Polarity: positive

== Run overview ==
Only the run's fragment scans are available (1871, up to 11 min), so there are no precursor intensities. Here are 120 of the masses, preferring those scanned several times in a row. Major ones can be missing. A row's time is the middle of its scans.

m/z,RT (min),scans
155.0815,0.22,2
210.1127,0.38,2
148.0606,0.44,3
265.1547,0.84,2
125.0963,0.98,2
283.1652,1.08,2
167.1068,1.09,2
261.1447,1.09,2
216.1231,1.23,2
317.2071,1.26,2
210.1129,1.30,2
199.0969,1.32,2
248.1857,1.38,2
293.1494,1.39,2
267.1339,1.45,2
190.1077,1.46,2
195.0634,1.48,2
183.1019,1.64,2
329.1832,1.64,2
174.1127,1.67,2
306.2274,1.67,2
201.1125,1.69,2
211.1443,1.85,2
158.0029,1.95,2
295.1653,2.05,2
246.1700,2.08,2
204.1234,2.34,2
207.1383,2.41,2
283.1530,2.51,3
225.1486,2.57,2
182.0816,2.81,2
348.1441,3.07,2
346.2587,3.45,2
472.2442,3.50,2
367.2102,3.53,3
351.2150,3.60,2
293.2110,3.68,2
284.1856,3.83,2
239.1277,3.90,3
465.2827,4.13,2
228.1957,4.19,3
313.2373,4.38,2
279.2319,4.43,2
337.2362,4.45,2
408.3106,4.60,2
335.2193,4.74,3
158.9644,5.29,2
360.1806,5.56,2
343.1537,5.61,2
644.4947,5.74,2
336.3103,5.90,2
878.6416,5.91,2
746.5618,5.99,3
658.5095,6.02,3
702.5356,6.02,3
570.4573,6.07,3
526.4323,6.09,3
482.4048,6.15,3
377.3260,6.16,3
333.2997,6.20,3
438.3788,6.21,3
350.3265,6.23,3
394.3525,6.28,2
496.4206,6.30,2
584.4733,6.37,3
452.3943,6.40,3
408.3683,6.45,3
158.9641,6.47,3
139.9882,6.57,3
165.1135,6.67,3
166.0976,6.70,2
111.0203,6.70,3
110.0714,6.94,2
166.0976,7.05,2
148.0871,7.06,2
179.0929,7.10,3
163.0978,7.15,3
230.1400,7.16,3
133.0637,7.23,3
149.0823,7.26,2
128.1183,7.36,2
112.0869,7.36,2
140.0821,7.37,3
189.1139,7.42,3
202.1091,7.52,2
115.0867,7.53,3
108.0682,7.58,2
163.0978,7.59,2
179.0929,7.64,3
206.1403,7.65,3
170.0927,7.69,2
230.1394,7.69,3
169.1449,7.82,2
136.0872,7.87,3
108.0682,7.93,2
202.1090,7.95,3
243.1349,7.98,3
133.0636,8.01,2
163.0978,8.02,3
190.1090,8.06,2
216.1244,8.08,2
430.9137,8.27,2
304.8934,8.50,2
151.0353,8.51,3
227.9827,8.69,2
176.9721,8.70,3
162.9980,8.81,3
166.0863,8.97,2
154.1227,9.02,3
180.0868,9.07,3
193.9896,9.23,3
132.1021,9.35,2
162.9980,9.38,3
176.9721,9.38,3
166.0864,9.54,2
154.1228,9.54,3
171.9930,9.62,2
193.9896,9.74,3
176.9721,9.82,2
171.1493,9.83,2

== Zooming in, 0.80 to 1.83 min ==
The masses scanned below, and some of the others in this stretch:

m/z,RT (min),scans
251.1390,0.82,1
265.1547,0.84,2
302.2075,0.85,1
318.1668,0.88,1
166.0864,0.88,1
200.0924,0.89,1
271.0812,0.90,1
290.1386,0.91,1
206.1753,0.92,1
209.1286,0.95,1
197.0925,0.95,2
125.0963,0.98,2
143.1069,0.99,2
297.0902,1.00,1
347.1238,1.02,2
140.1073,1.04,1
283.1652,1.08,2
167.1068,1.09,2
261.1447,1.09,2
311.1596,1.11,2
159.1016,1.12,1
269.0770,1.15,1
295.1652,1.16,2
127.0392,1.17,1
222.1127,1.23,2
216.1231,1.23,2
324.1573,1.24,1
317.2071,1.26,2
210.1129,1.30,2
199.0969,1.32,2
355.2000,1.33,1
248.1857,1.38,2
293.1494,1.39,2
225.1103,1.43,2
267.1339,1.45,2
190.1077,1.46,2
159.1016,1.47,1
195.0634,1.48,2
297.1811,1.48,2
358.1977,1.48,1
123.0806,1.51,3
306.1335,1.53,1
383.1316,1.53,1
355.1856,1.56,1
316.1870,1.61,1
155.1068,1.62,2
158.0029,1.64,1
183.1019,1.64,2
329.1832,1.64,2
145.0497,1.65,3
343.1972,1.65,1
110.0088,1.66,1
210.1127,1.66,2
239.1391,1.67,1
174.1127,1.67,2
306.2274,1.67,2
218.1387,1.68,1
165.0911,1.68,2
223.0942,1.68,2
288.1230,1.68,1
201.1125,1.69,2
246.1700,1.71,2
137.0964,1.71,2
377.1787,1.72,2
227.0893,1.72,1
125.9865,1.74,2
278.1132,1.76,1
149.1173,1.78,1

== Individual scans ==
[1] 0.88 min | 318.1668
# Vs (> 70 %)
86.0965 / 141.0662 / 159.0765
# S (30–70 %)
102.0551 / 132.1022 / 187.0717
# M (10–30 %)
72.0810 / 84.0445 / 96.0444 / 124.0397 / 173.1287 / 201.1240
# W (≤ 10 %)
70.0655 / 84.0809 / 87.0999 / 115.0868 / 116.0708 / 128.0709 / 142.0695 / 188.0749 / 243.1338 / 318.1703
Tentatively Gly-Glu-Leu, CC(C)CC(NC(=O)C(CCC(=O)O)NC(=O)CN)C(=O)O or a related isomer (C13H23N3O6, [M+H]+). Estimated probability 0.51. Likely class: Carboxylic acids and derivatives.
Annotated peaks: m/z 243.1338 C11H19N2O4+ | m/z 201.1240 C9H17N2O3+ | m/z 187.0717 C7H11N2O4+ | m/z 173.1287 C8H17N2O2+ | m/z 159.0765 C6H11N2O3+ | m/z 141.0662 C6H9N2O2+ | m/z 132.1022 C6H14NO2+ | m/z 128.0709 C6H10NO2+ | m/z 124.0397 C6H6NO2+ | m/z 116.0708 C5H10NO2+ | m/z 115.0868 C5H11N2O+ | m/z 102.0551 C4H8NO2+ | m/z 96.0444 C5H6NO+ | m/z 86.0965 C5H12N+ | m/z 84.0809 C5H10N+ | m/z 84.0445 C4H6NO+ | m/z 72.0810 C4H10N+ | m/z 70.0655 C4H8N+
Candidates for C13H23N3O6 [M+H]+, with the chance of each: Gly-Glu-Leu, CC(C)CC(NC(=O)C(CCC(=O)O)NC(=O)CN)C(=O)O 0.33 | Gly-Glu-Ile, CCC(C)C(NC(=O)C(CCC(=O)O)NC(=O)CN)C(=O)O 0.09 | other 0.58

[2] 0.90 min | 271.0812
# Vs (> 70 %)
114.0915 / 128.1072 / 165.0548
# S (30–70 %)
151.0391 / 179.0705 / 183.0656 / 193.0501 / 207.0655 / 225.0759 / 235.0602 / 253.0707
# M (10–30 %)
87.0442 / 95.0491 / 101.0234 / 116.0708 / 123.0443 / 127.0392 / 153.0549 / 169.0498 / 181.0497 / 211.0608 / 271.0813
C12H15O7+; most likely C12H14O7 as [M+H]+. No structure assigned. Estimated probability 0.82.
Annotated peaks: m/z 271.0813 precursor | m/z 253.0707 C12H13O6+ | m/z 235.0602 C12H11O5+ | m/z 225.0759 C11H13O5+ | m/z 211.0608 C10H11O5+ | m/z 207.0655 C11H11O4+ | m/z 193.0501 C10H9O4+ | m/z 183.0656 C9H11O4+ | m/z 181.0497 C9H9O4+ | m/z 179.0705 C10H11O3+ | m/z 169.0498 C8H9O4+ | m/z 165.0548 C9H9O3+ | m/z 153.0549 C8H9O3+ | m/z 151.0391 C8H7O3+ | m/z 127.0392 C6H7O3+ | m/z 123.0443 C7H7O2+ | m/z 101.0234 C4H5O3+ | m/z 95.0491 C6H7O+ | m/z 87.0442 C4H7O2+

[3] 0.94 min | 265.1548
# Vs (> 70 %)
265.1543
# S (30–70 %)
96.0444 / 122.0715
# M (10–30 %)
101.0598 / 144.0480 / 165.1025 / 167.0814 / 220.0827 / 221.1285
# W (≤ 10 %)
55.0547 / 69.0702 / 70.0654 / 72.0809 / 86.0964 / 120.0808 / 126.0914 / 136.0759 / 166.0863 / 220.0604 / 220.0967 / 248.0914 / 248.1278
Ion formula probably C14H21N2O3+. A better scan would help confirm this. Estimated probability 0.79.
Annotated peaks: m/z 265.1543 precursor | m/z 248.1278 C14H18NO3+ | m/z 221.1285 C12H17N2O2+ | m/z 220.0967 C12H14NO3+ | m/z 167.0814 C8H11N2O2+ | m/z 166.0863 C9H12NO2+ | m/z 165.1025 C9H13N2O+ | m/z 136.0759 C8H10NO+ | m/z 126.0914 C7H12NO+ | m/z 120.0808 C8H10N+ | m/z 101.0598 C5H9O2+ | m/z 96.0444 C5H6NO+ | m/z 86.0964 C5H12N+ | m/z 72.0809 C4H10N+ | m/z 70.0654 C4H8N+ | m/z 69.0702 C5H9+ | m/z 55.0547 C4H7+

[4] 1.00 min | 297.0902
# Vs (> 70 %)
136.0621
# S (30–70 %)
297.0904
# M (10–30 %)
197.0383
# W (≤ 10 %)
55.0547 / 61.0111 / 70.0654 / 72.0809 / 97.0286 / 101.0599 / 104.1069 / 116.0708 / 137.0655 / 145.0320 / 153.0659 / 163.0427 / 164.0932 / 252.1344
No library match. No confident formula. Low-mass fragments fit 136.0621 C5H6N5+.

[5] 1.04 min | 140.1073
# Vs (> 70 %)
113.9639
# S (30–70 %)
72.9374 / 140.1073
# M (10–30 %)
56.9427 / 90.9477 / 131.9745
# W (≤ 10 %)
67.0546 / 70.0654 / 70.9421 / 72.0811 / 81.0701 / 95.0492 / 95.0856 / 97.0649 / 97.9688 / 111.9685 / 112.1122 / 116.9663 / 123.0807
Ion formula C8H14NO+; adduct and structure open. Another ion of the same compound would help confirm this. Much of the strong signal is not assigned to this ion.

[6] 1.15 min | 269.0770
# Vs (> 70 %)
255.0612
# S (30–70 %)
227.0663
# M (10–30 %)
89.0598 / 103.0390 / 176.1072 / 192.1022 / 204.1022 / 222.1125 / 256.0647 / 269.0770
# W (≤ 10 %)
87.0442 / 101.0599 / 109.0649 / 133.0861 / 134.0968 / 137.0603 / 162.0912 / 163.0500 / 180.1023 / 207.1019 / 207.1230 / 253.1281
C11H13N2O6+; most likely C11H12N2O6 as [M+H]+. No structure assigned. A better scan would help confirm this. Estimated probability 0.84.
Annotated peaks: m/z 269.0770 precursor | m/z 255.0612 C10H11N2O6+ | m/z 227.0663 C9H11N2O5+ | m/z 163.0500 C8H7N2O2+ | m/z 162.0912 C10H12NO+ | m/z 137.0603 C8H9O2+ | m/z 134.0968 C9H12N+ | m/z 109.0649 C7H9O+ | m/z 103.0390 C4H7O3+ | m/z 101.0599 C5H9O2+ | m/z 89.0598 C4H9O2+ | m/z 87.0442 C4H7O2+

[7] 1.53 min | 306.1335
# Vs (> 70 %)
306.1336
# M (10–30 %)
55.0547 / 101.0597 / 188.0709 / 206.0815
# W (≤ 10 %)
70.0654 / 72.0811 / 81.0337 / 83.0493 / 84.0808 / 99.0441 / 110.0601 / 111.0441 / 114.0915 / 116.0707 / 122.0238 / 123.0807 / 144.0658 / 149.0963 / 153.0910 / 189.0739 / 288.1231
Ion formula probably C16H20NO5+. Estimated probability 0.88.
Annotated peaks: m/z 306.1336 precursor | m/z 288.1231 C16H18NO4+ | m/z 206.0815 C11H12NO3+ | m/z 188.0709 C11H10NO2+ | m/z 153.0910 C9H13O2+ | m/z 149.0963 C10H13O+ | m/z 144.0658 C6H10NO3+ | m/z 123.0807 C8H11O+ | m/z 122.0238 C6H4NO2+ | m/z 116.0707 C5H10NO2+ | m/z 114.0915 C6H12NO+ | m/z 111.0441 C6H7O2+ | m/z 110.0601 C6H8NO+ | m/z 101.0597 C5H9O2+ | m/z 99.0441 C5H7O2+ | m/z 84.0808 C5H10N+ | m/z 83.0493 C5H7O+ | m/z 81.0337 C5H5O+ | m/z 72.0811 C4H10N+ | m/z 70.0654 C4H8N+ | m/z 55.0547 C4H7+

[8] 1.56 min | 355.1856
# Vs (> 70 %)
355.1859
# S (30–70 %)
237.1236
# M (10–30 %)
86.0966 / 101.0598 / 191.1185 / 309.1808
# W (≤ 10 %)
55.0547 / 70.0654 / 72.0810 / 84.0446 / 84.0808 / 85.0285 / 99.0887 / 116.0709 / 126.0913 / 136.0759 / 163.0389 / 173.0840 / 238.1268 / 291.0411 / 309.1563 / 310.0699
Ion formula probably C17H27N2O6+. A better scan would help confirm this. Estimated probability 0.64.
Annotated peaks: m/z 355.1859 precursor | m/z 309.1808 C16H25N2O4+ | m/z 309.1563 C16H23NO5+• | m/z 237.1236 C12H17N2O3+ | m/z 191.1185 C11H15N2O+ | m/z 173.0840 C11H11NO+• | m/z 163.0389 C9H7O3+ | m/z 136.0759 C8H10NO+ | m/z 126.0913 C7H12NO+ | m/z 116.0709 C5H10NO2+ | m/z 101.0598 C5H9O2+ | m/z 86.0966 C5H12N+ | m/z 85.0285 C4H5O2+ | m/z 84.0808 C5H10N+ | m/z 84.0446 C4H6NO+ | m/z 72.0810 C4H10N+ | m/z 70.0654 C4H8N+ | m/z 55.0547 C4H7+

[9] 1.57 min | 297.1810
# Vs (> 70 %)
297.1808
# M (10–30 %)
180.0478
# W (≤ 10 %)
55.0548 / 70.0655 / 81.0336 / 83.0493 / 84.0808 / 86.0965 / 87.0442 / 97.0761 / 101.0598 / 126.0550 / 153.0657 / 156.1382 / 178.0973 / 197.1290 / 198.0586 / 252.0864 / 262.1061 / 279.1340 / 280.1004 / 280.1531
Ion formula probably C15H25N2O4+. Estimated probability 0.69.
Annotated peaks: m/z 297.1808 precursor | m/z 197.1290 C10H17N2O2+ | m/z 156.1382 C9H18NO+ | m/z 153.0657 C7H9N2O2+ | m/z 126.0550 C6H8NO2+ | m/z 101.0598 C5H9O2+ | m/z 97.0761 C5H9N2+ | m/z 87.0442 C4H7O2+ | m/z 86.0965 C5H12N+ | m/z 84.0808 C5H10N+ | m/z 83.0493 C5H7O+ | m/z 81.0336 C5H5O+ | m/z 70.0655 C4H8N+ | m/z 55.0548 C4H7+

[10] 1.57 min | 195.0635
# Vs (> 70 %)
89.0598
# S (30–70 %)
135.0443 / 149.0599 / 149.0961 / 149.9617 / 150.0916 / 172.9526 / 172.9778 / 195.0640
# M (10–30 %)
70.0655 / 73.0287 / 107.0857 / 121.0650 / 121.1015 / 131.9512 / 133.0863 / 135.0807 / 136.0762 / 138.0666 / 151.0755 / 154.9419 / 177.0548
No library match. No confident formula. Low-mass fragments fit 138.0666 C6H8N3O+, 135.0807 C9H11O+, 121.0650 C8H9O+, 107.0857 C8H11+, 89.0598 C4H9O2+, 73.0287 C3H5O2+.

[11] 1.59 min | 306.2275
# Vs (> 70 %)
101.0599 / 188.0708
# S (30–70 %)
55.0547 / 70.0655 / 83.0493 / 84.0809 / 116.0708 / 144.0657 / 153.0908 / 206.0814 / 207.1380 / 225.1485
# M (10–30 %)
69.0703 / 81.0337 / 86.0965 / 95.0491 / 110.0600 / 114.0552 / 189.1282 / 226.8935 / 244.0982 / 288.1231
Ion formula probably C15H32NO5+. A better scan would help confirm this. Estimated probability 0.76.
Annotated peaks: m/z 225.1485 C13H21O3+ | m/z 207.1380 C13H19O2+ | m/z 189.1282 C13H17O+ | m/z 153.0908 C9H13O2+ | m/z 101.0599 C5H9O2+ | m/z 95.0491 C6H7O+ | m/z 83.0493 C5H7O+ | m/z 81.0337 C5H5O+ | m/z 69.0703 C5H9+ | m/z 55.0547 C4H7+

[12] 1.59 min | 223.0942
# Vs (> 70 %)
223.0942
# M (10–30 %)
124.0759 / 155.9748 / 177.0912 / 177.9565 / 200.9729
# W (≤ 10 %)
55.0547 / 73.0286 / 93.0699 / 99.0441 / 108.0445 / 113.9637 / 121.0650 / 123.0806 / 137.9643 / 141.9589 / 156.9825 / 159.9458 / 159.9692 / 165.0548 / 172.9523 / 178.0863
Ion formula probably C10H16NaO4+. A better scan would help confirm this.

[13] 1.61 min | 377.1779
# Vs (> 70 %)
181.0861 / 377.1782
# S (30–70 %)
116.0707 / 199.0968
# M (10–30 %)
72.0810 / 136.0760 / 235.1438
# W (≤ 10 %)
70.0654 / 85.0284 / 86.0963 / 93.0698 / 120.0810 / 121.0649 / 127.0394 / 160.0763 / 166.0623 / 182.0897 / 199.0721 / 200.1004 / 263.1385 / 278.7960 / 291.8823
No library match. No confident formula. Low-mass fragments fit 136.0760 C8H10NO+, 121.0649 C8H9O+, 116.0707 C5H10NO2+, 85.0284 C4H5O2+, 72.0810 C4H10N+, 70.0654 C4H8N+.

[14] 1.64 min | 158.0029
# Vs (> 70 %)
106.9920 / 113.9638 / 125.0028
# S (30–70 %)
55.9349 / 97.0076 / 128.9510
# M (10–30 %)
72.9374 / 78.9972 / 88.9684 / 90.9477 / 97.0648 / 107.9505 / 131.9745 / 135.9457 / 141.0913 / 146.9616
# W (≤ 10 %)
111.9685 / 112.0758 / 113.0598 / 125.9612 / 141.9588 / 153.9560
Likely iron adduct ion: FeC5H10O2+. Estimated probability 0.97.

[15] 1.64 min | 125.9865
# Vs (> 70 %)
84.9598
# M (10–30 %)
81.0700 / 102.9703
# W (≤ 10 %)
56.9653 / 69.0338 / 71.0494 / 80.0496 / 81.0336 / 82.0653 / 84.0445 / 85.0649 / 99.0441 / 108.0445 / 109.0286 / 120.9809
Likely calcium adduct ion: CaC3H4NO2+. Estimated probability 0.65.

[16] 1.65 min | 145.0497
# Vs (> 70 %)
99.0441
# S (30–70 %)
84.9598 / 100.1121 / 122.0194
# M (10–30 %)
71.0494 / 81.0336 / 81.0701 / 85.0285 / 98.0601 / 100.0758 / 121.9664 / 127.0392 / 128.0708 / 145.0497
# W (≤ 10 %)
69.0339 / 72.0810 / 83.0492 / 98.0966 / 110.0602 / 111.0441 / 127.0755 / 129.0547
Ion formula C6H9O4+; adduct and structure open.

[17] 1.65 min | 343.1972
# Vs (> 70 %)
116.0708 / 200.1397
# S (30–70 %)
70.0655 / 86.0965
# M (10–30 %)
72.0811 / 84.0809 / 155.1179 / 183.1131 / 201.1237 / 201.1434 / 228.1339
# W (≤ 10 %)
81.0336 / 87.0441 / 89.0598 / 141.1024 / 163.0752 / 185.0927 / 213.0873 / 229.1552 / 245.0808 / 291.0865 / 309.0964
C15H27N4O5+; most likely C15H26N4O5 as [M+H]+. No structure assigned. Estimated probability 0.98.
Annotated peaks: m/z 229.1552 C11H21N2O3+ | m/z 228.1339 C10H18N3O3+ | m/z 213.0873 C9H13N2O4+ | m/z 201.1237 C9H17N2O3+ | m/z 200.1397 C9H18N3O2+ | m/z 185.0927 C8H13N2O3+ | m/z 183.1131 C9H15N2O2+ | m/z 163.0752 C10H11O2+ | m/z 155.1179 C8H15N2O+ | m/z 141.1024 C7H13N2O+ | m/z 116.0708 C5H10NO2+ | m/z 89.0598 C4H9O2+ | m/z 87.0441 C4H7O2+ | m/z 86.0965 C5H12N+ | m/z 84.0809 C5H10N+ | m/z 81.0336 C5H5O+ | m/z 72.0811 C4H10N+ | m/z 70.0655 C4H8N+
Candidates for C15H26N4O5 [M+H]+, with the chance of each: Asn-Ile-Pro, CCC(C)C(NC(=O)C(N)CC(N)=O)C(=O)N1CCCC1C(=O)O 0.27 | Asn-Leu-Pro, CC(C)CC(NC(=O)C(N)CC(N)=O)C(=O)N1CCCC1C(=O)O 0.09 | other 0.64

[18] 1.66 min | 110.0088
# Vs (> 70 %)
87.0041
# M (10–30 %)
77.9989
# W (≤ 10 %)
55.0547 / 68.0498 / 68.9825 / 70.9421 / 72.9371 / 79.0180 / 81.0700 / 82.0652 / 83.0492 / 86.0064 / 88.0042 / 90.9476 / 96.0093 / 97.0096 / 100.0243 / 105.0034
Likely magnesium adduct ion: MgC3H4NO2+. Estimated probability 0.94.

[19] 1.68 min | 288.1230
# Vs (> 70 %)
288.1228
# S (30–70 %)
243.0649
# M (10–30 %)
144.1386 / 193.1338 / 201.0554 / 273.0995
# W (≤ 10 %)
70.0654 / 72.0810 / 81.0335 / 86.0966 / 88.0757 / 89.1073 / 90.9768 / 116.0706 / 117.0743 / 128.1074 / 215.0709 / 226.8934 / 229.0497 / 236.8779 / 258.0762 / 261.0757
Ion formula C16H18NO4+; adduct and structure open. Estimated probability 0.98.
Annotated peaks: m/z 288.1228 precursor | m/z 273.0995 C15H15NO4+• | m/z 258.0762 C14H12NO4+ | m/z 243.0649 C14H11O4+ | m/z 229.0497 C13H9O4+ | m/z 215.0709 C13H11O3+ | m/z 201.0554 C12H9O3+ | m/z 116.0706 C5H10NO2+ | m/z 88.0757 C4H10NO+ | m/z 86.0966 C5H12N+ | m/z 81.0335 C5H5O+ | m/z 72.0810 C4H10N+ | m/z 70.0654 C4H8N+

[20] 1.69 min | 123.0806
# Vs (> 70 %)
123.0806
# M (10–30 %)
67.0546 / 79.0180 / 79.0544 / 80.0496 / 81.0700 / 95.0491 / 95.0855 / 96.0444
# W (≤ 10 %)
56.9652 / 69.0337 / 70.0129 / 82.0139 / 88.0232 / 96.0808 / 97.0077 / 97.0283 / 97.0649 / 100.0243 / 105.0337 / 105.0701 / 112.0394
C8H11O+; most likely C8H10O as [M+H]+. No structure assigned. Estimated probability 0.84.
Annotated peaks: m/z 123.0806 precursor | m/z 105.0701 C8H9+ | m/z 97.0649 C6H9O+ | m/z 95.0855 C7H11+ | m/z 95.0491 C6H7O+ | m/z 81.0700 C6H9+ | m/z 79.0544 C6H7+ | m/z 79.0180 C5H3O+ | m/z 69.0337 C4H5O+ | m/z 67.0546 C5H7+
Candidates for C8H10O [M+H]+, with the chance of each: 1-Phenylethanol, CC(O)c1ccccc1 0.12 | 2-Phenylethanol, OCCc1ccccc1 0.05 | 2-Methylbenzyl alcohol, Cc1ccccc1CO 0.05 | other 0.78

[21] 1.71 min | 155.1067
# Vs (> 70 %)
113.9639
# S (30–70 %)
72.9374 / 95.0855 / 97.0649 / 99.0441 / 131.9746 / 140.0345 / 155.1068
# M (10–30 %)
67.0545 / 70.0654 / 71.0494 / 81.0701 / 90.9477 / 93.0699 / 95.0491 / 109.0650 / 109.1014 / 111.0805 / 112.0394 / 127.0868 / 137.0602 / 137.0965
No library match. No confident formula. Precursor loses CH2O2 to 109.1014, C2H6O to 109.0650, C4H8 to 99.0441, C2H4O2 to 95.0855. Low-mass fragments fit 137.0965 C9H13O+, 127.0868 C6H11N2O+, 111.0805 C7H11O+, 109.1014 C8H13+, 109.0650 C7H9O+, 99.0441 C5H7O2+, 97.0649 C6H9O+, 95.0855 C7H11+, 95.0491 C6H7O+, 93.0699 C7H9+, 81.0701 C6H9+, 71.0494 C4H7O+, 67.0545 C5H7+.

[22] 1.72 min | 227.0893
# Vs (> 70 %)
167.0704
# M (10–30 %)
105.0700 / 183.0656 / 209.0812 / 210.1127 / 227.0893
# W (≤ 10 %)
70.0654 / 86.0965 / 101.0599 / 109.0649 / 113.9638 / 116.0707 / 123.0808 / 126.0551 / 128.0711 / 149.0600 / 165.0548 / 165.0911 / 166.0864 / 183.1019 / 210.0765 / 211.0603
C9H16NaO5+; most likely C9H16O5 as [M+Na]+. No structure assigned. Another ion of the same compound would help confirm this. Estimated probability 0.92.
Annotated peaks: m/z 227.0893 precursor | m/z 167.0704 C9H11O3+ | m/z 149.0600 C9H9O2+ | m/z 123.0808 C8H11O+ | m/z 109.0649 C7H9O+ | m/z 105.0700 C8H9+ | m/z 101.0599 C5H9O2+

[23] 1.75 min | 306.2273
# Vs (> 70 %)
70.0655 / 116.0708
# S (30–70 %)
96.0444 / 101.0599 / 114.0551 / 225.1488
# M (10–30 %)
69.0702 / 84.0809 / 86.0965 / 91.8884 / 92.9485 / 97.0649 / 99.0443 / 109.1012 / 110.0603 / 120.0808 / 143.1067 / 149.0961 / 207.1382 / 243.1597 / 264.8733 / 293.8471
Ion formula probably C15H32NO5+. A better scan would help confirm this. Estimated probability 0.81.
Annotated peaks: m/z 243.1597 C13H23O4+ | m/z 225.1488 C13H21O3+ | m/z 207.1382 C13H19O2+ | m/z 149.0961 C10H13O+ | m/z 143.1067 C8H15O2+ | m/z 120.0808 C8H10N+ | m/z 116.0708 C5H10NO2+ | m/z 114.0551 C5H8NO2+ | m/z 110.0603 C6H8NO+ | m/z 109.1012 C8H13+ | m/z 101.0599 C5H9O2+ | m/z 99.0443 C5H7O2+ | m/z 97.0649 C6H9O+ | m/z 96.0444 C5H6NO+ | m/z 86.0965 C5H12N+ | m/z 84.0809 C5H10N+ | m/z 70.0655 C4H8N+ | m/z 69.0702 C5H9+

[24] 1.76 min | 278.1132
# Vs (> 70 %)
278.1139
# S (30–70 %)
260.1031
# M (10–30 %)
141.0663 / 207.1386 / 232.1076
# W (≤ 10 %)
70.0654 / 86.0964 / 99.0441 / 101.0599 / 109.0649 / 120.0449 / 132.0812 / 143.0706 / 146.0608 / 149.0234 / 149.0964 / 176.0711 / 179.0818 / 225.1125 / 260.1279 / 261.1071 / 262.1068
Ion formula C13H16N3O4+; adduct and structure open. Estimated probability 0.95.
Annotated peaks: m/z 278.1139 precursor | m/z 260.1031 C13H14N3O3+ | m/z 232.1076 C12H14N3O2+ | m/z 179.0818 C9H11N2O2+ | m/z 176.0711 C10H10NO2+ | m/z 149.0964 C10H13O+ | m/z 149.0234 C8H5O3+ | m/z 146.0608 C9H8NO+ | m/z 141.0663 C6H9N2O2+ | m/z 132.0812 C9H10N+ | m/z 120.0449 C7H6NO+ | m/z 109.0649 C7H9O+ | m/z 101.0599 C5H9O2+ | m/z 99.0441 C5H7O2+ | m/z 86.0964 C5H12N+ | m/z 70.0654 C4H8N+

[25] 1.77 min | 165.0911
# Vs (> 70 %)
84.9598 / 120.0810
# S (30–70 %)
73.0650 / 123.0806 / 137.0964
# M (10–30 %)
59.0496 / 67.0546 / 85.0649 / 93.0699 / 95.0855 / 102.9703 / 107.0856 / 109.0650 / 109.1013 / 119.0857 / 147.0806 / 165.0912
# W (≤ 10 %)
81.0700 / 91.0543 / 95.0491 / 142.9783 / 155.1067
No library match. No confident formula. Precursor loses H2O to 147.0806, CO to 137.0964, C2H2O to 123.0806, CH2O2 to 119.0857. Low-mass fragments fit 137.0964 C9H13O+, 123.0806 C8H11O+, 120.0810 C8H10N+, 119.0857 C9H11+, 109.1013 C8H13+, 109.0650 C7H9O+, 107.0856 C8H11+, 95.0855 C7H11+, 95.0491 C6H7O+, 93.0699 C7H9+, 91.0543 C7H7+, 85.0649 C5H9O+, 81.0700 C6H9+, 73.0650 C4H9O+, 67.0546 C5H7+, 59.0496 C3H7O+.

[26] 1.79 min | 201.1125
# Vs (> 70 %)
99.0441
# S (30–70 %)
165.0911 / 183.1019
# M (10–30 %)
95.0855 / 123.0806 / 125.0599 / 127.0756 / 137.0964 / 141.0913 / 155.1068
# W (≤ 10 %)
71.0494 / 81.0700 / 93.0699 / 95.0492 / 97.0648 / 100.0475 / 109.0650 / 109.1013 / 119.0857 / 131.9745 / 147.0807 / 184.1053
C10H17O4+; most likely C10H16O4 as [M+H]+. No structure assigned. Estimated probability 0.91.
Annotated peaks: m/z 183.1019 C10H15O3+ | m/z 165.0911 C10H13O2+ | m/z 155.1068 C9H15O2+ | m/z 147.0807 C10H11O+ | m/z 141.0913 C8H13O2+ | m/z 137.0964 C9H13O+ | m/z 127.0756 C7H11O2+ | m/z 125.0599 C7H9O2+ | m/z 123.0806 C8H11O+ | m/z 119.0857 C9H11+ | m/z 109.1013 C8H13+ | m/z 109.0650 C7H9O+ | m/z 99.0441 C5H7O2+ | m/z 97.0648 C6H9O+ | m/z 95.0855 C7H11+ | m/z 93.0699 C7H9+ | m/z 81.0700 C6H9+ | m/z 71.0494 C4H7O+
Candidates for C10H16O4 [M+H]+, with the chance of each: 6,9-dioxo-decanoic acid, CC(=O)CCC(=O)CCCCC(=O)O 0.31 | other 0.69

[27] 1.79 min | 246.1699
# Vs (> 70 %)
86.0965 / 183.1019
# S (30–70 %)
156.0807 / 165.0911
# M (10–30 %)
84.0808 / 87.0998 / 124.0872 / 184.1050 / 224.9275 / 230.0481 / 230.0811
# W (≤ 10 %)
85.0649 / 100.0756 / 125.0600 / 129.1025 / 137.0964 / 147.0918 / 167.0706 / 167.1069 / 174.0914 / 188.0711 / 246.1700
Ion formula C12H24NO4+; adduct and structure open. Estimated probability 0.99. Likely class: Carboxylic acids and derivatives.
Annotated peaks: m/z 246.1700 precursor | m/z 183.1019 C10H15O3+ | m/z 167.1069 C10H15O2+ | m/z 165.0911 C10H13O2+ | m/z 137.0964 C9H13O+ | m/z 125.0600 C7H9O2+ | m/z 100.0756 C5H10NO+ | m/z 86.0965 C5H12N+ | m/z 85.0649 C5H9O+ | m/z 84.0808 C5H10N+

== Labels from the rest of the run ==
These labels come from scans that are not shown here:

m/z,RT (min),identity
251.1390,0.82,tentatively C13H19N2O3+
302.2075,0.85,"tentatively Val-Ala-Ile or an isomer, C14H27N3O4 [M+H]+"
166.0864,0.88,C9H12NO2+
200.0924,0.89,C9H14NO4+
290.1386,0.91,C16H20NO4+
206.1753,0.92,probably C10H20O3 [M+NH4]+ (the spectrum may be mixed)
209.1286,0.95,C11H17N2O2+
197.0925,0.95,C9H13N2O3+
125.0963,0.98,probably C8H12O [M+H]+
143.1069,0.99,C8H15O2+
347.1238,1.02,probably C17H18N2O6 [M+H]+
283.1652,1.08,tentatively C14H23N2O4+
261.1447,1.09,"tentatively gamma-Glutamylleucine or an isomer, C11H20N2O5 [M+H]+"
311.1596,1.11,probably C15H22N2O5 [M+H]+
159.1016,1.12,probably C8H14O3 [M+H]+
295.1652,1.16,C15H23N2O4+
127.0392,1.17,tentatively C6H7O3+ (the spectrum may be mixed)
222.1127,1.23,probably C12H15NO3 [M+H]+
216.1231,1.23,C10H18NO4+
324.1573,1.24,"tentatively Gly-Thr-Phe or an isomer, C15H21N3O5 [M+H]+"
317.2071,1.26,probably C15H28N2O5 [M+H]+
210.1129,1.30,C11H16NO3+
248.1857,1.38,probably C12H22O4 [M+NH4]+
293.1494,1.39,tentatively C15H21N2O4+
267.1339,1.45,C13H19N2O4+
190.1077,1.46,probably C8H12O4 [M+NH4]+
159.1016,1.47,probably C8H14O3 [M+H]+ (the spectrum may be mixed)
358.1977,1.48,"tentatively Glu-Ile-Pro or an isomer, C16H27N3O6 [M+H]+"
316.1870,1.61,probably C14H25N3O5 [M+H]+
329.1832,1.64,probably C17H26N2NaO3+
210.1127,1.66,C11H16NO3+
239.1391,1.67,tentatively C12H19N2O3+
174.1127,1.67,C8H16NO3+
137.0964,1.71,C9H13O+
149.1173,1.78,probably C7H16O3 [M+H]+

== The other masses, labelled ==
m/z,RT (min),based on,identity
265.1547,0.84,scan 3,tentatively C14H21N2O3+
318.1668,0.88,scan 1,"tentatively Gly-Glu-Leu or an isomer, C13H23N3O6 [M+H]+"
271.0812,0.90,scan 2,probably C12H14O7 [M+H]+
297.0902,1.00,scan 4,unassigned
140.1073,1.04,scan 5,probably C8H14NO+ (the spectrum may be mixed)
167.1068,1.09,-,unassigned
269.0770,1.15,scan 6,probably C11H12N2O6 [M+H]+
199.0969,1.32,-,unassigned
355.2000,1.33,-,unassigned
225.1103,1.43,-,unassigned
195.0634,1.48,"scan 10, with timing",probably [M+Na]+ of the molecule that gives 190.1077 (C8H12O4)
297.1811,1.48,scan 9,tentatively C15H25N2O4+
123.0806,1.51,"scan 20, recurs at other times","probably C8H10O [M+H]+ (perhaps background, or a peak's tail)"
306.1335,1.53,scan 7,tentatively C16H20NO5+
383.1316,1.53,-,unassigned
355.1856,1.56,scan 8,tentatively C17H27N2O6+
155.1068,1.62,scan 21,unassigned
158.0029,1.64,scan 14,probably an iron adduct ion
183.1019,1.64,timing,probably [M+H-H2O]+ of the molecule that gives 201.1125 (C10H16O4)
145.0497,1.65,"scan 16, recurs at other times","probably C6H9O4+ (perhaps background, or a peak's tail)"
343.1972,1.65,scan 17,probably C15H26N4O5 [M+H]+
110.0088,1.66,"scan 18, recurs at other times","probably a magnesium adduct ion (perhaps background, or a peak's tail)"
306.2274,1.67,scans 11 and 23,tentatively C15H32NO5+
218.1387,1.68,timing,probably [M+NH4]+ of the molecule that gives 201.1125 (C10H16O4)
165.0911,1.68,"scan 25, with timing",probably [M+H-2H2O]+ of the molecule that gives 201.1125 (C10H16O4)
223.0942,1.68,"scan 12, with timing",probably [M+Na]+ of the molecule that gives 201.1125 (C10H16O4)
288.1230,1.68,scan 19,C16H18NO4+
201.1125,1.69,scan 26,probably C10H16O4 [M+H]+
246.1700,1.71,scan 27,C12H24NO4+
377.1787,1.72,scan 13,unassigned
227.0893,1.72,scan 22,probably C9H16O5 [M+Na]+
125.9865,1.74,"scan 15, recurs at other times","probably a calcium adduct ion (perhaps background, or a peak's tail)"
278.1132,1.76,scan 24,C13H16N3O4+

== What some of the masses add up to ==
- At 1.46 min, 2 masses probably come from one molecule, C8H12O4: 190.1077 [M+NH4]+ and 195.0634 [M+Na]+.
- At 1.69 min, 5 masses probably come from one molecule, C10H16O4: 201.1125 [M+H]+, 223.0942 [M+Na]+, 218.1387 [M+NH4]+, 183.1019 [M+H-H2O]+ and 165.0911 [M+H-2H2O]+.